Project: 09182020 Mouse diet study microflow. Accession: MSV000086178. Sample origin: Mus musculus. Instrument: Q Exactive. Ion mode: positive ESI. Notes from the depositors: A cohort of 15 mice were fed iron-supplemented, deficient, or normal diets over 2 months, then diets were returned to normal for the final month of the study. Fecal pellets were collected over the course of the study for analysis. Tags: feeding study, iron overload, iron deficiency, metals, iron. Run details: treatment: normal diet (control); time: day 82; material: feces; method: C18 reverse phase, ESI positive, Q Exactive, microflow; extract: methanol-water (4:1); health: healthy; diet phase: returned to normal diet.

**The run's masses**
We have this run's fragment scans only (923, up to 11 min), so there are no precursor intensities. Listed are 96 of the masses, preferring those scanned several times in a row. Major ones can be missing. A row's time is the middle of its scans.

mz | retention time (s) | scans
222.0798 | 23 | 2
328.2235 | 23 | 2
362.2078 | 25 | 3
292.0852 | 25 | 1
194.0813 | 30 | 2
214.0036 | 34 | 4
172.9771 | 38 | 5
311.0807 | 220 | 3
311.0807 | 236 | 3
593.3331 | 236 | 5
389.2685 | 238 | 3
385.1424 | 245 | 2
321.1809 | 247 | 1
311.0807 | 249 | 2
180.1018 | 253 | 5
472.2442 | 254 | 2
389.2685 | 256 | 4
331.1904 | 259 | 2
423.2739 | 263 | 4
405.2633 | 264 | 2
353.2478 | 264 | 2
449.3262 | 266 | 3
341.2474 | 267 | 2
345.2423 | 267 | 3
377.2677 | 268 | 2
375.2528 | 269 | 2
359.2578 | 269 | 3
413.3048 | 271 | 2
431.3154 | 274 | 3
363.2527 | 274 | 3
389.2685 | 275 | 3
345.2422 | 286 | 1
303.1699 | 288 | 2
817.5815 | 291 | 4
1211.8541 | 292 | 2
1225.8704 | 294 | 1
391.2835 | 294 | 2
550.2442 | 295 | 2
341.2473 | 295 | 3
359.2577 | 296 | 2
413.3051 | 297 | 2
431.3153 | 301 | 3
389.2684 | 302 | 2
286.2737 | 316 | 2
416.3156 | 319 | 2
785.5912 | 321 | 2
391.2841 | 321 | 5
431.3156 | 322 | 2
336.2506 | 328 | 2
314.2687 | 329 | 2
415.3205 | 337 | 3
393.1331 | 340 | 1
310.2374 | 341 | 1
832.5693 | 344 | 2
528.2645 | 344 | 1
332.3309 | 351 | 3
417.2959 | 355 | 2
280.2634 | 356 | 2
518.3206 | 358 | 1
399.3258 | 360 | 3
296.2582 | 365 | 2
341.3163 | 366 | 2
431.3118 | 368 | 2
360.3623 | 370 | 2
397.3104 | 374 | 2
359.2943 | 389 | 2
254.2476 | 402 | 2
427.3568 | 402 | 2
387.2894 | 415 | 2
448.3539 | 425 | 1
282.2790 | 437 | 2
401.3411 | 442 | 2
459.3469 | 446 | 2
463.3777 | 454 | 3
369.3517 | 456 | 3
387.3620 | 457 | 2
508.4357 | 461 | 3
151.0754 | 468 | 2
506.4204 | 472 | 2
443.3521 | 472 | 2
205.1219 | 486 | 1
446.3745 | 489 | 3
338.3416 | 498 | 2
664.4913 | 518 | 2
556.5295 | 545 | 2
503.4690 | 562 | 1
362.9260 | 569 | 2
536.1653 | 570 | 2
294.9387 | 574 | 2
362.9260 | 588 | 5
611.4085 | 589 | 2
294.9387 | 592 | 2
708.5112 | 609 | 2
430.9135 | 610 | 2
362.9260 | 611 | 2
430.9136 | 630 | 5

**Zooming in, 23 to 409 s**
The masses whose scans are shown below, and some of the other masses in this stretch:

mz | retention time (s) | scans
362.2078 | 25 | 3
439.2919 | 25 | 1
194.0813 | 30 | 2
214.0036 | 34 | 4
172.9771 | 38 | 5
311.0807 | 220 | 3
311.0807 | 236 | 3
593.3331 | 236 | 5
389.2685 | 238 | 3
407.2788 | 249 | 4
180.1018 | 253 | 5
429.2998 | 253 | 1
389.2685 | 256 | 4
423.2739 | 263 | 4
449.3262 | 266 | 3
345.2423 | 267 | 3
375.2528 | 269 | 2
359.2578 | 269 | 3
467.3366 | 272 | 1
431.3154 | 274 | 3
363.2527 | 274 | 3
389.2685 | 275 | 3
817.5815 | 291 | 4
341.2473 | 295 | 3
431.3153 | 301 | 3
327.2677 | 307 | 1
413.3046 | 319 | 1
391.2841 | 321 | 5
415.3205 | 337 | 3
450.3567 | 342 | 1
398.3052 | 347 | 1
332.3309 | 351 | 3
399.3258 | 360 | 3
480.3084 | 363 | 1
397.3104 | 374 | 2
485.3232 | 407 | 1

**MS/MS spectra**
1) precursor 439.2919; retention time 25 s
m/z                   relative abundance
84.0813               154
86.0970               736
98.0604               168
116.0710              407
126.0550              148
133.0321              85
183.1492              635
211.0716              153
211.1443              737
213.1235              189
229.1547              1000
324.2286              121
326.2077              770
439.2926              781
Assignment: Likely formula C22H38N4O5 ([M+H]+, ion C22H39N4O5+). Class: Polypeptides.
Chance of each structure for C22H38N4O5 [M+H]+:
  CC(C)CC(N)C(=O)N1CCCC1C(=O)N1CCCC1C(=O)NC(CC(C)C)C(=O)O 0.12
  CCC(C)C(NC(=O)C1CCCN1C(=O)C1CCCN1C(=O)C(N)CC(C)C)C(=O)O (in silico) 0.07
  CCC(C)C(N)C(=O)N1CCCC1C(=O)N1CCCC1C(=O)NC(C(=O)O)C(C)CC (in silico) 0.04
  none of these 0.77

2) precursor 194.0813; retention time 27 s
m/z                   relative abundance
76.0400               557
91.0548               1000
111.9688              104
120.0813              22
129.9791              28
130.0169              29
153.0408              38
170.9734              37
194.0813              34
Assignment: Assigned product ions: 91.0548 C7H7+, 76.0400 C2H6NO2+. C10H11NO3, seen as [M+H]+; assigned to Phenylacetylglycine, O=C(O)CNC(=O)Cc1ccccc1. Class: Carboxylic acids and derivatives.
Chance of each structure for C10H11NO3 [M+H]+:
  Phenylacetylglycine, O=C(O)CNC(=O)Cc1ccccc1 0.90
  none of these 0.10

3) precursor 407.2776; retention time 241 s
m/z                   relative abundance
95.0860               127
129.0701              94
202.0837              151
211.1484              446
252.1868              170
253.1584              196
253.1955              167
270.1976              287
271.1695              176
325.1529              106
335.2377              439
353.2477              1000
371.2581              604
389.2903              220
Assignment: Assigned product ions: 371.2581 C24H35O3+, 353.2477 C24H33O2+, 335.2377 C24H31O+, 211.1484 C16H19+, 129.0701 C10H9+, 95.0860 C7H11+. The ion is C24H39O5+. Class: Steroids and steroid derivatives.

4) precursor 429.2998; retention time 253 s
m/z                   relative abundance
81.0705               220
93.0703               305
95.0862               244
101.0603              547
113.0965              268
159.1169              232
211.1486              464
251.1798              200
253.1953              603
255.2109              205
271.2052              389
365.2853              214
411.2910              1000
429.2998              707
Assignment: The ion is C27H41O4+. Class: Steroids and steroid derivatives.

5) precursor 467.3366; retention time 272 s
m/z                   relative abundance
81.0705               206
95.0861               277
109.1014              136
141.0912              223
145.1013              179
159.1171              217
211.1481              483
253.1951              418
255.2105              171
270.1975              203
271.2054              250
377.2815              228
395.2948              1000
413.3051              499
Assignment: Likely formula C27H46O6 ([M+H]+, ion C27H47O6+). Class: Steroids and steroid derivatives.
Chance of each structure for C27H46O6 [M+H]+:
  CC(CCCC(C)C1C(O)CC2C3C(O)CC4CC(O)CCC4(C)C3CC(O)C21C)C(=O)O 0.12
  CC(CCC(O)C(C)C1C(O)CC2C3C(O)CC4CC(O)CCC4(C)C3CCC21C)C(=O)O 0.07
  CC(CCC(O)C(C)C1CCC2C3C(O)CC4CC(O)CCC4(C)C3CC(O)C12C)C(=O)O 0.04
  none of these 0.77

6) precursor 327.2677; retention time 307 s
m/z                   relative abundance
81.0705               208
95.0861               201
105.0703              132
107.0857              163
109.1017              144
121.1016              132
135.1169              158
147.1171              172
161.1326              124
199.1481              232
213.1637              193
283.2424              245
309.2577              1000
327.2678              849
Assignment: The ion is C23H35O+. Class: Steroids and steroid derivatives.
Chance of each structure:
  C#CC(C)C1CCC2C3CC=C4CC(O)CCC4(C)C3CCC12C as [M+H]+ 0.11
  C=C1C=CCC23CCC4C(CCC5CC(O)CCC54C)C2CCC13 as [M+H]+ 0.04
  CC12CCC(O)CC1=CCC1C2CCC2(C)C(CCCC=O)CCC12 as [M+H-H2O]+ 0.03
  none of these 0.82

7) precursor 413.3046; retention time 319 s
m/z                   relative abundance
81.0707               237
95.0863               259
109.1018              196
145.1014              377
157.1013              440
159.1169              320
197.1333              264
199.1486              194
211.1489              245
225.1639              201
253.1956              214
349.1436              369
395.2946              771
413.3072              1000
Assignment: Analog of 9-acetyl-17-hydroxy-10,14-dimethyl-20-oxahexacyclo[11.9.0.0<2,10>.0<4,9>.0<14, 19>.0<19,21>]docosane (CC(=O)C12CCCCC1CC1C3CC4OC45CC(O)CCC5(C)C3CCC12C); mass difference +26.0157, +C2H2. Formula C27H40O3, [M+H]+. The scaffold is a hypothesis.

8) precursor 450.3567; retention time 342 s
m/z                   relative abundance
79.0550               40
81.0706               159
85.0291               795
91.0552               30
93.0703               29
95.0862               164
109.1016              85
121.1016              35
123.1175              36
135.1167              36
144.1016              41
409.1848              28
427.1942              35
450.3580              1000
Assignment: The ion is C27H48NO4+. Class: Fatty Acyls.

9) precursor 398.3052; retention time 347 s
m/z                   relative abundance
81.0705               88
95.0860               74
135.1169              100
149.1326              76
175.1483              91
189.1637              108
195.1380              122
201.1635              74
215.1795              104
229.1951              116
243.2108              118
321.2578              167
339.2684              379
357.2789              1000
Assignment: Tentative composition C26H40NO2+.

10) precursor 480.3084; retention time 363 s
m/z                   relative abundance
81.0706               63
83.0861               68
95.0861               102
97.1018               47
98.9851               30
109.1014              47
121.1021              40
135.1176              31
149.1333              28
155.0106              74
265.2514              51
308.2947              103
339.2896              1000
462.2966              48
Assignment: Assigned ions: 339.2896 C21H39O3+, 308.2947 C20H38NO+, 155.0106 C3H8O5P+, 95.0861 C7H11+. Fragments are those of a lysophosphatidylethanolamine. Mass fits LPE 18:1, C23H46NO7P, as [M+H]+. Double-bond position and branching are not determined.

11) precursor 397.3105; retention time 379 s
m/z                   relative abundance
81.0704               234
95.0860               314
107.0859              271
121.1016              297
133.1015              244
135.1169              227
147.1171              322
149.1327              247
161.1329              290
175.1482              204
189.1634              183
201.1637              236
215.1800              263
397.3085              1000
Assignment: Peaks explained: 161.1329 C12H17+, 147.1171 C11H15+, 107.0859 C8H11+, 95.0860 C7H11+. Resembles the [M+H-H2O]+ spectrum of Maslinic acid (CC1(C)CCC2(C(=O)O)CCC3(C)C(=CCC4C5(C)CC(O)C(O)C(C)(C)C5CCC43C)C2C1, m/z 455.3520); the precursor differs by -C3H6O. That gives C27H41O2+. The link is tentative.

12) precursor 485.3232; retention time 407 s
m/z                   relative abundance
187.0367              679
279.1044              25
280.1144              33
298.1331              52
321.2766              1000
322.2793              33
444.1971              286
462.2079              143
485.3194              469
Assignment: The ion is C28H46NaO5+. Another ion of the same compound would help confirm this.

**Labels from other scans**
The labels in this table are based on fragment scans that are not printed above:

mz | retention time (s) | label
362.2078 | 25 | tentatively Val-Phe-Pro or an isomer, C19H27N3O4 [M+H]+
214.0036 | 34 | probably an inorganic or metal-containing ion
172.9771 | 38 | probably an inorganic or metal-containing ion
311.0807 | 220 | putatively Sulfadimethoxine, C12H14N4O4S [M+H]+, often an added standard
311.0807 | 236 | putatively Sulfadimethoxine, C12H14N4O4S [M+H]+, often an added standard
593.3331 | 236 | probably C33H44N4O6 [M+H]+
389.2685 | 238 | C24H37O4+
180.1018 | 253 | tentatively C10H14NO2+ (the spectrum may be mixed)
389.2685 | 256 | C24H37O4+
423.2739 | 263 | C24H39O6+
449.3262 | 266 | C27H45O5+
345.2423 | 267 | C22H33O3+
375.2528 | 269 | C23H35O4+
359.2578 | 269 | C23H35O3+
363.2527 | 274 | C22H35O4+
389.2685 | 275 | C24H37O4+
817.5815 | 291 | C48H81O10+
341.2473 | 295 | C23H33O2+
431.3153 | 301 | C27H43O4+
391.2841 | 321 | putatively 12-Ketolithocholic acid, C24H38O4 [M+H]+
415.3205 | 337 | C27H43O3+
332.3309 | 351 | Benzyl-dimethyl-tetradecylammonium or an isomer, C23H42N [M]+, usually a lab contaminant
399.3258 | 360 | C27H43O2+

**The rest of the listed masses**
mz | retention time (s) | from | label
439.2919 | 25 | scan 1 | probably C22H38N4O5 [M+H]+
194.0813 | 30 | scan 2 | Phenylacetylglycine, C10H11NO3 [M+H]+
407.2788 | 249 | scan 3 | C24H39O5+
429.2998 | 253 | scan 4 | C27H41O4+
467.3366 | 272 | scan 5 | probably C27H46O6 [M+H]+
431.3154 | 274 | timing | probably [M+H-2H2O]+ of the molecule that gives 467.3366 (C27H46O6)
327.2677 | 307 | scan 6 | C23H35O+
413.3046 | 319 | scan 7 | probably C27H40O3 [M+H]+
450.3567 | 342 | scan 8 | C27H48NO4+
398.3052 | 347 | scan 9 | tentatively C26H40NO2+
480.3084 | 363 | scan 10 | LPE 18:1, C23H46NO7P [M+H]+
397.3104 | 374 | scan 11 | C27H41O2+
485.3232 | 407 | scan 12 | probably C28H46NaO5+

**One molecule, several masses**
- At 272 s, 2 masses probably come from one molecule, C27H46O6: 467.3366 [M+H]+ and 431.3154 [M+H-2H2O]+.